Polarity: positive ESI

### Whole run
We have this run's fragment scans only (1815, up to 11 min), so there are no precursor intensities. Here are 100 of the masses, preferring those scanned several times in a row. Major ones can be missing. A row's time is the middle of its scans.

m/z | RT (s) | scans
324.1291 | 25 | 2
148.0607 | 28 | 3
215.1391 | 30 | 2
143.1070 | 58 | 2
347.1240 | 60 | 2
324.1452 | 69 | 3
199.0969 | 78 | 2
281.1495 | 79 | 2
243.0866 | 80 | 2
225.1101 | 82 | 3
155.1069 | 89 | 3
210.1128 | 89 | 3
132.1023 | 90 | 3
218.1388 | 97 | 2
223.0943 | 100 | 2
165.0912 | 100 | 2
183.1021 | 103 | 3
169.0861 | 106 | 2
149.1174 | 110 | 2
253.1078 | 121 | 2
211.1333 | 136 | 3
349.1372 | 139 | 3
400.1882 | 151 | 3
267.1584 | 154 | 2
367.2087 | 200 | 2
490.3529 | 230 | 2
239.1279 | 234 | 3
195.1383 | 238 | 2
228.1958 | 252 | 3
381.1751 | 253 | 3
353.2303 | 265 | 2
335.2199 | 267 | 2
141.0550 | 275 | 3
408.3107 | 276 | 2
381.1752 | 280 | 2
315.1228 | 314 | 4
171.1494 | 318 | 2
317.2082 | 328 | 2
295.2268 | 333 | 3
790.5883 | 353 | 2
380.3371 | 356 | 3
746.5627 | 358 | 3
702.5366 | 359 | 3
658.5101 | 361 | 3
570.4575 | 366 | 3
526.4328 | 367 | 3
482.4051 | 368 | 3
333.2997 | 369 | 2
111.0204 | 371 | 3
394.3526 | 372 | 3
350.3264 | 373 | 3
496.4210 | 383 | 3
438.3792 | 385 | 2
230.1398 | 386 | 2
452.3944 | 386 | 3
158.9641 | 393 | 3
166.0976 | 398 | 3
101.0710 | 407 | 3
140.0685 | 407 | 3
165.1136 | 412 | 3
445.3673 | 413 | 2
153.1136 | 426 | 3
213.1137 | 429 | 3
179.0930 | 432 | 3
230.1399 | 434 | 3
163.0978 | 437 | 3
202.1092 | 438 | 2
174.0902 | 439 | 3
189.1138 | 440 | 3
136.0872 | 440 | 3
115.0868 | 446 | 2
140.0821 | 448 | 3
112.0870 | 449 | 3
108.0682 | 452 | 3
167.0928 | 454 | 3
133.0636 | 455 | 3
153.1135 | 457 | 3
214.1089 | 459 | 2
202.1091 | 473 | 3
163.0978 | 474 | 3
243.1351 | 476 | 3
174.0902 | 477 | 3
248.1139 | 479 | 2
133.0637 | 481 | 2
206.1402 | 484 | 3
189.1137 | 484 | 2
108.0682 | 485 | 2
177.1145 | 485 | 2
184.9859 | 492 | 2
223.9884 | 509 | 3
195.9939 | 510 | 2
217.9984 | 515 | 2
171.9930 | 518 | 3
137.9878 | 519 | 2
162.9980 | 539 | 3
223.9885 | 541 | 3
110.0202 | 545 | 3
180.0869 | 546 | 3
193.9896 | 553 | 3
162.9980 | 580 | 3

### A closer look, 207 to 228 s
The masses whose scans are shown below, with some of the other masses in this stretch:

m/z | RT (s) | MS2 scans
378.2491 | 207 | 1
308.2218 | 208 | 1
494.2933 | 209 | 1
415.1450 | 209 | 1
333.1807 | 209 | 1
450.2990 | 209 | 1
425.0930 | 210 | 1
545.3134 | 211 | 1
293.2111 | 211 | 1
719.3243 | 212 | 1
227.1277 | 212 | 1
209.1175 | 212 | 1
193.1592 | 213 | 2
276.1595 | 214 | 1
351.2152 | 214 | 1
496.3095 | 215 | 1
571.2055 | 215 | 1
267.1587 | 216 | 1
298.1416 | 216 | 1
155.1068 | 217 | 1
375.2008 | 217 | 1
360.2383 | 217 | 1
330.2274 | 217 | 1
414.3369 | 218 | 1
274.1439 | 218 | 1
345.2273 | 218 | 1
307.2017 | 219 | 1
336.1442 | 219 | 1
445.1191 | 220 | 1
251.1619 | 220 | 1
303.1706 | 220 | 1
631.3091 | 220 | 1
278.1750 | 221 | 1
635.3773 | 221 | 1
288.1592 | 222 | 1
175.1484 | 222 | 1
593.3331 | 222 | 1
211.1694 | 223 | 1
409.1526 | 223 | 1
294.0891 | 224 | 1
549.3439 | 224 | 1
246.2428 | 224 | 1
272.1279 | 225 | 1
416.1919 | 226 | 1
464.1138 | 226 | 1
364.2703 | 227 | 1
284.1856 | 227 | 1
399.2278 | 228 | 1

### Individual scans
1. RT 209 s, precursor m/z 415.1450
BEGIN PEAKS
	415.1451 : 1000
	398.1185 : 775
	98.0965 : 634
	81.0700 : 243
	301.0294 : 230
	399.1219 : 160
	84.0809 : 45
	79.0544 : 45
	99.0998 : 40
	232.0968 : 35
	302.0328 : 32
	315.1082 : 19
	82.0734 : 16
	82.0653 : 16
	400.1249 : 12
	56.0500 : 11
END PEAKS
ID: C17H20F6N2O3, seen as [M+H]+. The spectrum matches flecainide, O=C(NCC1CCCCN1)c1cc(OCC(F)(F)F)ccc1OCC(F)(F)F (MSI level 2).
Peak assignments: 56.0500 = C3H6N+; 79.0544 = C6H7+; 81.0700 = C6H9+; 82.0653 = C5H8N+; 84.0809 = C5H10N+ tetrahydropyridinium (piperidine type); 98.0965 = C6H12N+ (*CC1CCCCN1); 301.0294 = C11H7F6O3+ (*C(=O)c1cc(OCC(F)(F)F)ccc1OCC(F)(F)F); 398.1185 = C17H18F6NO3+ loss of NH3; 415.1451 = precursor

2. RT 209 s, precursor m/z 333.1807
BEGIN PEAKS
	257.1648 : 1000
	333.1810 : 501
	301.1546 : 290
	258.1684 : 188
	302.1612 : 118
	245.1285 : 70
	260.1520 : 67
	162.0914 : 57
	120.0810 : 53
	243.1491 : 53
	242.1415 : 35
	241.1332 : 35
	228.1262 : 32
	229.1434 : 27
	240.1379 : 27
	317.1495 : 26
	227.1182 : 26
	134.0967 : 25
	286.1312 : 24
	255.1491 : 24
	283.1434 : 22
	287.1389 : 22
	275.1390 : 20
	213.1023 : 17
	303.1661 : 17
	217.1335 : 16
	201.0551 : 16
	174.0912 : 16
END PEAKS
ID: Likely formula C18H24N2O4 ([M+H]+, ion C18H25N2O4+). Estimated probability 0.97.
Peak assignments: 120.0810 = C8H10N+; 162.0914 = C10H12NO+; 243.1491 = C15H19N2O+ loss of C3H6O3; 245.1285 = C14H17N2O2+ loss of C4H8O2; 257.1648 = C16H21N2O+ loss of C2H4O3; 301.1546 = C17H21N2O3+ loss of CH4O; 333.1810 = precursor

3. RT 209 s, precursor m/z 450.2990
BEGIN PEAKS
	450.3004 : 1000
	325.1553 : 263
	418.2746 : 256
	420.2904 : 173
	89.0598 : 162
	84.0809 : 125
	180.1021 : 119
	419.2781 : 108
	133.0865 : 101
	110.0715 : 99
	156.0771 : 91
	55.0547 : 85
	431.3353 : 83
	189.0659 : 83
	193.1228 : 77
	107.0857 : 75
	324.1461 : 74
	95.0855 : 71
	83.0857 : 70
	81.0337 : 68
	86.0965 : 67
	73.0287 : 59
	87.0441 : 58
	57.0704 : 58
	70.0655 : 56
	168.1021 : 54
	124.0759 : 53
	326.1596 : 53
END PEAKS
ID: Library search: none. Formula: undetermined. By mass alone: 168.1021 C9H14NO2+, 156.0771 C6H10N3O2+, 133.0865 C6H13O3+, 124.0759 C7H10NO+, 110.0715 C5H8N3+, 107.0857 C8H11+, 95.0855 C7H11+, 89.0598 C4H9O2+, 87.0441 C4H7O2+, 86.0965 C5H12N+, 84.0809 C5H10N+, 83.0857 C6H11+, 81.0337 C5H5O+, 73.0287 C3H5O2+, 70.0655 C4H8N+, 57.0704 C4H9+, 55.0547 C4H7+.

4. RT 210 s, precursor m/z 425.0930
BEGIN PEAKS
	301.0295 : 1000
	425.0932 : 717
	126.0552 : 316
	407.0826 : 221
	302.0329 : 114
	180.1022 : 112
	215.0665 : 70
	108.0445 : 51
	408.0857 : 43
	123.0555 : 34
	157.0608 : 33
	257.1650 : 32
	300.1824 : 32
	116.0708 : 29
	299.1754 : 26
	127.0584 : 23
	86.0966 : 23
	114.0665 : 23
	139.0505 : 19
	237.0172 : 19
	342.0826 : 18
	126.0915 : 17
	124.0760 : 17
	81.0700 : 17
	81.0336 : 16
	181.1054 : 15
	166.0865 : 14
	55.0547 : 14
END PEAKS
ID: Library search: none. Formula: undetermined. Mass differences fit H2O to 407.0826. By mass alone: 126.0552 C6H8NO2+, 108.0445 C6H6NO+.

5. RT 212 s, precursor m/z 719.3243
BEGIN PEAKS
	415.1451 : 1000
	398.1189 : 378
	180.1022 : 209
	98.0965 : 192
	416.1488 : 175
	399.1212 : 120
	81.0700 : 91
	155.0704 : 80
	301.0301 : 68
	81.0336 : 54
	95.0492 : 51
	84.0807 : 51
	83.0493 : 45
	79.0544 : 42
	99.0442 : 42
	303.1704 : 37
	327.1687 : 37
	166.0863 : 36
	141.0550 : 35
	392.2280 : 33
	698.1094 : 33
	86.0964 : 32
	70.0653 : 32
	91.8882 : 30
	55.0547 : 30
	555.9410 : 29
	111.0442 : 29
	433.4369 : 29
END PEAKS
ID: Best ion formula, uncertain: C44H48ClN2O5+. Estimated probability 0.58.
Ranked candidates for C44H47ClN2O5 [M+H]+: CC1=C(C(=O)OCCC(c2ccccc2)c2ccccc2)C(c2cccc(Cl)c2)C(C(=O)OCc2ccccc2)=C(COCCN2CCCCC2)N1, p=36%; not listed, p=64%
Peak assignments: 79.0544 = C6H7+; 81.0336 = C5H5O+; 81.0700 = C6H9+; 83.0493 = C5H7O+; 84.0807 = C5H10N+; 95.0492 = C6H7O+; 98.0965 = C6H12N+; 99.0442 = C5H7O2+; 155.0704 = C8H11O3+; 180.1022 = C10H14NO2+; 398.1189 = C28H16NO2+; 415.1451 = C28H19N2O2+

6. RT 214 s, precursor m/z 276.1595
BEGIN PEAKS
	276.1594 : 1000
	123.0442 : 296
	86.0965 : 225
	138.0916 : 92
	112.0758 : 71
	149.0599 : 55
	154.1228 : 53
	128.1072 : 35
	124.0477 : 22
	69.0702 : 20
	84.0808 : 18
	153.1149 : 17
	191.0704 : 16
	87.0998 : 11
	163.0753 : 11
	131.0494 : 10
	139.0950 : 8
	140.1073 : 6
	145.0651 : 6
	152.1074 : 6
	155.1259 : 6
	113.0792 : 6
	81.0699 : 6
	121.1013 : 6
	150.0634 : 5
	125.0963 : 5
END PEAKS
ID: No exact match. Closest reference: Piperanine, O=C(C=CCCc1ccc2c(c1)OCO2)N1CCCCC1 ([M+H]+ 288.1594), shifted by -12.0000 (-C). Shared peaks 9, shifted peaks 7. That gives C16H21NO3 ([M+H]+). The scaffold is a hypothesis.
Peak assignments: 69.0702 = C5H9+; 84.0808 = C5H10N+; 86.0965 = C5H12N+; 112.0758 = C6H10NO+; 123.0442 = C7H7O2+; 128.1072 = C7H14NO+; 131.0494 = C9H7O+; 138.0916 = C8H12NO+; 140.1073 = C8H14NO+; 145.0651 = C10H9O+; 149.0599 = C9H9O2+; 152.1074 = C9H14NO+; 154.1228 = C9H16NO+; 163.0753 = C10H11O2+; 191.0704 = C11H11O3+ loss of C5H11N; 276.1594 = precursor

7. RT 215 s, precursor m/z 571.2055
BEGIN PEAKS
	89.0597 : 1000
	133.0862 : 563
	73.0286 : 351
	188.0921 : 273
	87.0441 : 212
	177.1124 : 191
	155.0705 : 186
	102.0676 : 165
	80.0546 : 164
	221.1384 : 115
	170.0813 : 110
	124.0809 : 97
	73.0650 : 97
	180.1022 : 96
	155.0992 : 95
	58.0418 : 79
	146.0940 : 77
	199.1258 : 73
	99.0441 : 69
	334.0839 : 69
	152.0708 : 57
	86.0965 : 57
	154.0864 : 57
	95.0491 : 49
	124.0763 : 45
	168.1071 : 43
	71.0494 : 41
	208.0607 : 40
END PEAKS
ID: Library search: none. Formula: undetermined. By mass alone: 170.0813 C8H12NO3+, 155.0705 C8H11O3+, 154.0864 C8H12NO2+, 152.0708 C8H10NO2+, 133.0862 C6H13O3+, 99.0441 C5H7O2+, 89.0597 C4H9O2+, 87.0441 C4H7O2+, 86.0965 C5H12N+, 73.0650 C4H9O+, 73.0286 C3H5O2+.

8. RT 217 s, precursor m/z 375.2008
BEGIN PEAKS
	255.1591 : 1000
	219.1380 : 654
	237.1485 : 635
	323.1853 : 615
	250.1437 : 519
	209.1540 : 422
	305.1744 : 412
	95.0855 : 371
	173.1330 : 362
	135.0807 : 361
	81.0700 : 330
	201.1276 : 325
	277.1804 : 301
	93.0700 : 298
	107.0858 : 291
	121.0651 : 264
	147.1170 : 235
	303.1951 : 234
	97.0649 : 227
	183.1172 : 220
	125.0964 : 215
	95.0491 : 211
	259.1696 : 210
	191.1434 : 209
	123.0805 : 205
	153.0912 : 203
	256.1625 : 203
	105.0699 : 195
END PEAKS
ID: Likely formula C18H30O8 ([M+H]+, ion C18H31O8+). Estimated probability 0.77.
Peak assignments: 81.0700 = C6H9+; 93.0700 = C7H9+; 95.0491 = C6H7O+; 95.0855 = C7H11+; 97.0649 = C6H9O+; 105.0699 = C8H9+; 107.0858 = C8H11+; 121.0651 = C8H9O+; 123.0805 = C8H11O+; 125.0964 = C8H13O+; 135.0807 = C9H11O+; 147.1170 = C11H15+; 153.0912 = C9H13O2+; 173.1330 = C13H17+; 183.1172 = C14H15+; 191.1434 = C13H19O+; 201.1276 = C14H17O+; 209.1540 = C13H21O2+; 237.1485 = C14H21O3+; 255.1591 = C14H23O4+; 259.1696 = C17H23O2+; 277.1804 = C17H25O3+

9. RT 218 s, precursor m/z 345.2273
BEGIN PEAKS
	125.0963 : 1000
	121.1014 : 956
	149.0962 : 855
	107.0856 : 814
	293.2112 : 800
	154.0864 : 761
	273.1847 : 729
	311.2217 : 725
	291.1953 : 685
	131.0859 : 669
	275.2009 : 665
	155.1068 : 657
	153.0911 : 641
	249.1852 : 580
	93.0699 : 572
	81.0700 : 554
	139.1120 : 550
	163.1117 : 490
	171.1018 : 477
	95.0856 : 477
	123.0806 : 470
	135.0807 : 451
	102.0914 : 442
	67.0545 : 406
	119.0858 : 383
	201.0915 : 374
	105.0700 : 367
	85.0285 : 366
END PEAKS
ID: Composition C18H33O6+; not identified further. Estimated probability 0.99.
Peak assignments: 67.0545 = C5H7+; 81.0700 = C6H9+; 85.0285 = C4H5O2+; 93.0699 = C7H9+; 95.0856 = C7H11+; 105.0700 = C8H9+; 107.0856 = C8H11+; 119.0858 = C9H11+; 121.1014 = C9H13+; 123.0806 = C8H11O+; 125.0963 = C8H13O+; 131.0859 = C10H11+; 135.0807 = C9H11O+; 139.1120 = C9H15O+; 149.0962 = C10H13O+; 153.0911 = C9H13O2+; 155.1068 = C9H15O2+; 163.1117 = C11H15O+; 171.1018 = C9H15O3+; 249.1852 = C16H25O2+; 273.1847 = C18H25O2+; 291.1953 = C18H27O3+ loss of 3 H2O

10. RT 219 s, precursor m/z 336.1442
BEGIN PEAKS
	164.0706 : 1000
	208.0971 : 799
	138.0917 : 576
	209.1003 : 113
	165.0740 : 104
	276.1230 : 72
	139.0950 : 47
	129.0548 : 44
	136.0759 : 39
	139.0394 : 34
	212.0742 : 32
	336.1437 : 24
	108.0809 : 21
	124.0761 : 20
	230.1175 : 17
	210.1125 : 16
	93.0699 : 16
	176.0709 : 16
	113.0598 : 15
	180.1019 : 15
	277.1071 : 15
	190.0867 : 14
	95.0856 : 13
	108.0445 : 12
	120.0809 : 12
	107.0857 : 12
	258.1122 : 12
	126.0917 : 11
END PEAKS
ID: Composition C17H22NO6+; not identified further. Estimated probability 0.94.
Peak assignments: 129.0548 = C6H9O3+; 138.0917 = C8H12NO+; 164.0706 = C9H10NO2+; 208.0971 = C11H14NO3+; 276.1230 = C15H18NO4+ loss of C2H4O2; 336.1437 = precursor

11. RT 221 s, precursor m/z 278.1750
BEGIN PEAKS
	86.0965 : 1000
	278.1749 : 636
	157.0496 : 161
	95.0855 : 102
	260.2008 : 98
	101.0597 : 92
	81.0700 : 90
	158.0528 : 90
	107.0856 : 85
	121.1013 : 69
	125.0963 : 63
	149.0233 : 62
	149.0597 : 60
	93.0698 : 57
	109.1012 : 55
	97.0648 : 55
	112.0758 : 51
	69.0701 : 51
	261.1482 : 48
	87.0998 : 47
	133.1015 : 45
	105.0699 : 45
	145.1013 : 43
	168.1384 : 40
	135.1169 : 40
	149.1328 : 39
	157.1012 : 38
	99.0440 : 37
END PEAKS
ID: Likely formula C16H23NO3 ([M+H]+, ion C16H24NO3+). Estimated probability 0.90.
Ranked candidates for C16H23NO3 [M+H]+: O=C(CCCCc1ccc(O)c(O)c1)N1CCCCC1, p=53%; not listed, p=47%
Peak assignments: 69.0701 = C5H9+; 81.0700 = C6H9+; 86.0965 = C5H12N+; 93.0698 = C7H9+; 95.0855 = C7H11+; 97.0648 = C6H9O+; 101.0597 = C5H9O2+; 105.0699 = C8H9+; 107.0856 = C8H11+; 109.1012 = C8H13+; 112.0758 = C6H10NO+; 121.1013 = C9H13+; 125.0963 = C8H13O+; 133.1015 = C10H13+; 135.1169 = C10H15+; 145.1013 = C11H13+; 149.0233 = C8H5O3+; 149.0597 = C9H9O2+; 168.1384 = C10H18NO+; 261.1482 = C16H21O3+ loss of NH3; 278.1749 = precursor

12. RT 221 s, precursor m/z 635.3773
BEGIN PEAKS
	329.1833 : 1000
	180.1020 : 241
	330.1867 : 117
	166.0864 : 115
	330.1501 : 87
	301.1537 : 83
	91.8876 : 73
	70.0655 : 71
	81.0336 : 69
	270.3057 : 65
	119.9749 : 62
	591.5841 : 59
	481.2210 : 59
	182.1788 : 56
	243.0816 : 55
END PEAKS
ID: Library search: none. Formula: undetermined. By mass alone: 166.0864 C9H12NO2+, 81.0336 C5H5O+, 70.0655 C4H8N+.

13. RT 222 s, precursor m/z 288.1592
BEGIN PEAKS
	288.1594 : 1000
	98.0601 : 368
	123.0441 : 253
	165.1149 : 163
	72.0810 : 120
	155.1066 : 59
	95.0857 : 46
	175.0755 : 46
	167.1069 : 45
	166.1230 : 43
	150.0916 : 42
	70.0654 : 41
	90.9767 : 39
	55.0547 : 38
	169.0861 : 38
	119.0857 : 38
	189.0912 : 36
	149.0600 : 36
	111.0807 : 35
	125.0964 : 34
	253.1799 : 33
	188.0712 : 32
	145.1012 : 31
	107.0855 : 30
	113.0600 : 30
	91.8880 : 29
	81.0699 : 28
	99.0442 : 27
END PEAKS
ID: Likely formula C17H21NO3 ([M+H]+, ion C17H22NO3+). Estimated probability 0.74.
Ranked candidates for C17H21NO3 [M+H]+: O=C(C=CC=CCCc1ccc(O)c(O)c1)N1CCCC1 (in silico), p=18%; not listed, p=82%
Peak assignments: 55.0547 = C4H7+; 70.0654 = C4H8N+; 72.0810 = C4H10N+; 81.0699 = C6H9+; 95.0857 = C7H11+; 98.0601 = C5H8NO+; 99.0442 = C5H7O2+; 107.0855 = C8H11+; 111.0807 = C7H11O+; 113.0600 = C6H9O2+; 119.0857 = C9H11+; 123.0441 = C7H7O2+; 125.0964 = C8H13O+; 145.1012 = C11H13+; 149.0600 = C9H9O2+; 150.0916 = C9H12NO+; 155.1066 = C9H15O2+; 165.1149 = C10H15NO+•; 166.1230 = C10H16NO+; 167.1069 = C10H15O2+; 169.0861 = C9H13O3+; 175.0755 = C11H11O2+; 188.0712 = C11H10NO2+; 189.0912 = C12H13O2+ loss of C5H9NO; 288.1594 = precursor

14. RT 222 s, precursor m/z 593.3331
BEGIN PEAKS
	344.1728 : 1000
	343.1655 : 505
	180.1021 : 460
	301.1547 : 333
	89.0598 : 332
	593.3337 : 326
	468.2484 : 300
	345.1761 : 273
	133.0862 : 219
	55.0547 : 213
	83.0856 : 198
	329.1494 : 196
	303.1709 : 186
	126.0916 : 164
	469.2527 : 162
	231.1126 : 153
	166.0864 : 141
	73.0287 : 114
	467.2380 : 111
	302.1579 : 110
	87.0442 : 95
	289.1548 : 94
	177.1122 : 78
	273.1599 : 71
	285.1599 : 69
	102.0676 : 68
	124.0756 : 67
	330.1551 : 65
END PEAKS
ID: Likely formula C33H44N4O6 ([M+H]+, ion C33H45N4O6+). Estimated probability 0.82.
Ranked candidates for C33H44N4O6 [M+H]+: CCC1=C(C)C(Cc2[nH]c(C=C3N=C(CC4NC(=O)C(C)C4CC)C(C)=C3CCC(=O)O)c(CCC(=O)O)c2C)NC1=O (in silico), p=16%; not listed, p=84%
Peak assignments: 55.0547 = C4H7+; 73.0287 = C3H5O2+; 83.0856 = C6H11+; 87.0442 = C4H7O2+; 124.0756 = C7H10NO+; 126.0916 = C7H12NO+; 166.0864 = C9H12NO2+; 180.1021 = C10H14NO2+; 231.1126 = C13H15N2O2+; 273.1599 = C16H21N2O2+; 285.1599 = C17H21N2O2+; 289.1548 = C16H21N2O3+; 301.1547 = C17H21N2O3+; 303.1709 = C17H23N2O3+; 329.1494 = C18H21N2O4+; 343.1655 = C19H23N2O4+; 344.1728 = C19H24N2O4+•; 593.3337 = precursor

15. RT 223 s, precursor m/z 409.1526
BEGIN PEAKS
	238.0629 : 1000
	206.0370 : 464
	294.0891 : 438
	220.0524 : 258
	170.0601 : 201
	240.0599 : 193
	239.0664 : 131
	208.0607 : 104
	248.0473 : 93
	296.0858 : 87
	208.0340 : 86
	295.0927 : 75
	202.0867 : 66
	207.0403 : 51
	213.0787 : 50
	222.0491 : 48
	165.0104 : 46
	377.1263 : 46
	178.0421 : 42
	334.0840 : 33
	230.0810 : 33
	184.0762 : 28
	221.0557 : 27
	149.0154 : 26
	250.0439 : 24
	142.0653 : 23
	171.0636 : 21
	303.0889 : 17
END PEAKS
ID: Best structure, with high confidence: amlodipine, CCOC(=O)C1=C(COCCN)NC(C)=C(C(=O)OC)C1c1ccccc1Cl (C20H25ClN2O5, [M+H]+). Estimated probability 0.99.
Ranked candidates for C20H25ClN2O5 [M+H]+: amlodipine, CCOC(=O)C1=C(COCCN)NC(C)=C(C(=O)OC)C1c1ccccc1Cl, p=99%; not listed, p=1%
Peak assignments: 165.0104 = C9H6ClO+; 170.0601 = C11H8NO+; 178.0421 = C10H9ClN+; 202.0867 = C12H12NO2+; 206.0370 = C11H9ClNO+; 208.0607 = C10H10NO4+; 213.0787 = C10H14ClN2O+; 220.0524 = C12H11ClNO+; 238.0629 = C12H13ClNO2+; 248.0473 = C13H11ClNO2+; 294.0891 = C15H17ClNO3+; 377.1263 = C19H22ClN2O4+ loss of CH4O

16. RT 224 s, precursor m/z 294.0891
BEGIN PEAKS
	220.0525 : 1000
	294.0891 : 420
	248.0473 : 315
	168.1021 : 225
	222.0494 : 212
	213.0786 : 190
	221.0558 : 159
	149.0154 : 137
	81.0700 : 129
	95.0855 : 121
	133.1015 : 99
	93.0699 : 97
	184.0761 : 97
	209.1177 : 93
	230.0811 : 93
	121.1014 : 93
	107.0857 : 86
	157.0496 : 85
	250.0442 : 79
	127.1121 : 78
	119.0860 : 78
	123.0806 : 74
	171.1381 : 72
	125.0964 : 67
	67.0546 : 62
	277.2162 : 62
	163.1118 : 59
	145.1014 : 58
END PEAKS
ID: Best ion formula, uncertain: C15H17ClNO3+. Estimated probability 0.59.
Peak assignments: 67.0546 = C5H7+; 81.0700 = C6H9+; 93.0699 = C7H9+; 95.0855 = C7H11+; 107.0857 = C8H11+; 119.0860 = C9H11+; 121.1014 = C9H13+; 123.0806 = C8H11O+; 125.0964 = C8H13O+; 133.1015 = C10H13+; 145.1014 = C11H13+; 149.0154 = C9H6Cl+; 163.1118 = C11H15O+; 168.1021 = C9H14NO2+; 184.0761 = C12H10NO+; 213.0786 = C13H11NO2+•; 220.0525 = C12H11ClNO+ loss of C3H6O2; 230.0811 = C13H12NO3+ loss of C2H5Cl; 248.0473 = C13H11ClNO2+ loss of C2H6O; 294.0891 = precursor

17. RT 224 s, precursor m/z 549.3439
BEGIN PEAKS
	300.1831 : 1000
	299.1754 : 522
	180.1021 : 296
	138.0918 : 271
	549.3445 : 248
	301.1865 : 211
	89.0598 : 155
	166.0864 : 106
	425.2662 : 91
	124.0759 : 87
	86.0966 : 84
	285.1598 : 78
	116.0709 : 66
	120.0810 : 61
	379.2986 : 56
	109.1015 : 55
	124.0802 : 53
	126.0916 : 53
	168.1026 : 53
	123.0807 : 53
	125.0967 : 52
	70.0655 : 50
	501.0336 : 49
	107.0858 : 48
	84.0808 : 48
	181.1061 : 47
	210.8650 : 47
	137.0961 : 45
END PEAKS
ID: Likely formula C32H44N4O4 ([M+H]+, ion C32H45N4O4+). This scan alone may not settle the call. Estimated probability 0.89.
Peak assignments: 70.0655 = C4H8N+; 84.0808 = C5H10N+; 86.0966 = C5H12N+; 107.0858 = C8H11+; 109.1015 = C8H13+; 116.0709 = C5H10NO2+; 120.0810 = C8H10N+; 123.0807 = C8H11O+; 124.0759 = C7H10NO+; 125.0967 = C8H13O+; 126.0916 = C7H12NO+; 137.0961 = C9H13O+; 138.0918 = C8H12NO+; 166.0864 = C9H12NO2+; 168.1026 = C9H14NO2+; 180.1021 = C10H14NO2+; 285.1598 = C17H21N2O2+; 299.1754 = C18H23N2O2+; 300.1831 = C18H24N2O2+•; 549.3445 = precursor

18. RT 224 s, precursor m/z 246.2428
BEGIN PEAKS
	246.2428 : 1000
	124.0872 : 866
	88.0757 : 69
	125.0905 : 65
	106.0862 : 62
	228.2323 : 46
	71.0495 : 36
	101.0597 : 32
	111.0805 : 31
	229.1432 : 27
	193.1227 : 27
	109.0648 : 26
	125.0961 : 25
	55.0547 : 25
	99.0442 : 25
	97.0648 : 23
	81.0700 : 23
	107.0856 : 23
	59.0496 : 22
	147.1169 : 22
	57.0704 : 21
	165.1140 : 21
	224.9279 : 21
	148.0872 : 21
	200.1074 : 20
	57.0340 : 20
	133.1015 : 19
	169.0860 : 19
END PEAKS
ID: Composition C14H32NO2+; not identified further. This scan alone may not settle the call.

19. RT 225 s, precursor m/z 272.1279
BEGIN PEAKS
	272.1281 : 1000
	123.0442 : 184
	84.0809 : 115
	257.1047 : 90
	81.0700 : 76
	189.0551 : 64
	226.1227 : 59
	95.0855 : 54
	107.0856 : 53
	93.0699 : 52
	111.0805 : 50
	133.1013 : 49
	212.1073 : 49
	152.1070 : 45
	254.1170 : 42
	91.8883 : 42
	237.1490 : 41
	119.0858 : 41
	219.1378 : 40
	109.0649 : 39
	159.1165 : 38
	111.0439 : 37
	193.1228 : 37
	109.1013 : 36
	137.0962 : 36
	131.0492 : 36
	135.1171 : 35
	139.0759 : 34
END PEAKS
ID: Composition C16H18NO3+; not identified further. Estimated probability 0.97.
Peak assignments: 81.0700 = C6H9+; 84.0809 = C5H10N+; 93.0699 = C7H9+; 95.0855 = C7H11+; 107.0856 = C8H11+; 109.0649 = C7H9O+; 109.1013 = C8H13+; 111.0439 = C6H7O2+; 111.0805 = C7H11O+; 119.0858 = C9H11+; 123.0442 = C7H7O2+; 131.0492 = C9H7O+; 133.1013 = C10H13+; 135.1171 = C10H15+; 137.0962 = C9H13O+; 139.0759 = C8H11O2+; 152.1070 = C9H14NO+; 159.1165 = C12H15+; 189.0551 = C11H9O3+ loss of C5H9N; 212.1073 = C14H14NO+ loss of C2H4O2; 226.1227 = C15H16NO+ loss of CH2O2; 254.1170 = C16H16NO2+ loss of H2O; 257.1047 = C15H15NO3+•; 272.1281 = precursor

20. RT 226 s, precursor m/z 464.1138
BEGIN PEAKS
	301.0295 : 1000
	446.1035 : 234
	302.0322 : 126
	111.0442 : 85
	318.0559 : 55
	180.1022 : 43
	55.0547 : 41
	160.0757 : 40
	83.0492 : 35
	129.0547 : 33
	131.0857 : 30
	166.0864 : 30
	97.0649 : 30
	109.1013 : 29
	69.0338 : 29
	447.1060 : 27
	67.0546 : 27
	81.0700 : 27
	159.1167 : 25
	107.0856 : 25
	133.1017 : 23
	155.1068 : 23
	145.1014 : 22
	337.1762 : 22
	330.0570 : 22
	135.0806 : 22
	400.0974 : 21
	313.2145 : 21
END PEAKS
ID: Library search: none. Ranked ion formulas (unconfirmed): C28H18NO6+ 0.73; C22H24Cl2N3O4+ 0.10. If C28H18NO6+: fragment formulas: 446.1035 C28H16NO5+, 111.0442 C6H7O2+. Mass differences fit H2O to 446.1035.

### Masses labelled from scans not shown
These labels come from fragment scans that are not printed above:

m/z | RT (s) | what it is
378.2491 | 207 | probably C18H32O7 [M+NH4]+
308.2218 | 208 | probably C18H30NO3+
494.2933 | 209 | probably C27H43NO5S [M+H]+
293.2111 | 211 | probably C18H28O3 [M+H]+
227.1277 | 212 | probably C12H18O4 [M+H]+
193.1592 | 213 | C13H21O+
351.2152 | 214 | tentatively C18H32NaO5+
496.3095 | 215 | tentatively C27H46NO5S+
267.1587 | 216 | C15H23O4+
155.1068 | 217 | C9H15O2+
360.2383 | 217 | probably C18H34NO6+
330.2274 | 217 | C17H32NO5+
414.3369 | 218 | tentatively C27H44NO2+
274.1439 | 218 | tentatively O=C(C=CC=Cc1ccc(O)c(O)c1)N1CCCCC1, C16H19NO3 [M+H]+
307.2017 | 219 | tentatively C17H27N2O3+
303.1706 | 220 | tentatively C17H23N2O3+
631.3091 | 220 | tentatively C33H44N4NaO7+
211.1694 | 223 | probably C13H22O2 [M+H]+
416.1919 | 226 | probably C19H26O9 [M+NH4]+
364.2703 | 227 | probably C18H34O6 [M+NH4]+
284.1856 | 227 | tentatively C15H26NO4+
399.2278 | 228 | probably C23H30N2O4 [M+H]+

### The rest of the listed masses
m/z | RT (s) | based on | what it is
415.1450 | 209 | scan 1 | putatively flecainide, C17H20F6N2O3 [M+H]+
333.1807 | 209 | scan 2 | probably C18H24N2O4 [M+H]+
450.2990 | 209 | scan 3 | not assigned
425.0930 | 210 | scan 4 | not assigned
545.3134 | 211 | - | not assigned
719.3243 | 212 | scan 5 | tentatively C44H48ClN2O5+
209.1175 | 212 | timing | probably [M+H-H2O]+ of the molecule that gives 227.1277 (C12H18O4)
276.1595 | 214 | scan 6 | probably C16H21NO3 [M+H]+
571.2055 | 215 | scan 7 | not assigned
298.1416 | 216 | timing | probably [M+Na]+ of the molecule that gives 276.1595 (C16H21NO3)
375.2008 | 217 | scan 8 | probably C18H30O8 [M+H]+
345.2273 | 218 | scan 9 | C18H33O6+
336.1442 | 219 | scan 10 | C17H22NO6+
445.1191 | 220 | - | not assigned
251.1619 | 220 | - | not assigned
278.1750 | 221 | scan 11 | probably C16H23NO3 [M+H]+
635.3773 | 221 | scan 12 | not assigned
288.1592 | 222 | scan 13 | probably C17H21NO3 [M+H]+
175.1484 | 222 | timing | probably [M+H-2H2O]+ of the molecule that gives 211.1694 (C13H22O2)
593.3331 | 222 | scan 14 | probably C33H44N4O6 [M+H]+
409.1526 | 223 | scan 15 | amlodipine, C20H25ClN2O5 [M+H]+
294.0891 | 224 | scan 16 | tentatively C15H17ClNO3+
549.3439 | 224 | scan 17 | probably C32H44N4O4 [M+H]+
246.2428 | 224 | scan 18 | probably C14H32NO2+
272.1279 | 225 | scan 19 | C16H18NO3+
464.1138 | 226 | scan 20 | not assigned

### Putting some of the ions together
- At 212 s, 2 masses probably come from one molecule, C12H18O4: 227.1277 [M+H]+ and 209.1175 [M+H-H2O]+.
- At 214 s, 2 masses probably come from one molecule, C16H21NO3: 276.1595 [M+H]+ and 298.1416 [M+Na]+.
- At 223 s, 2 masses probably come from one molecule, C13H22O2: 211.1694 [M+H]+ and 175.1484 [M+H-2H2O]+.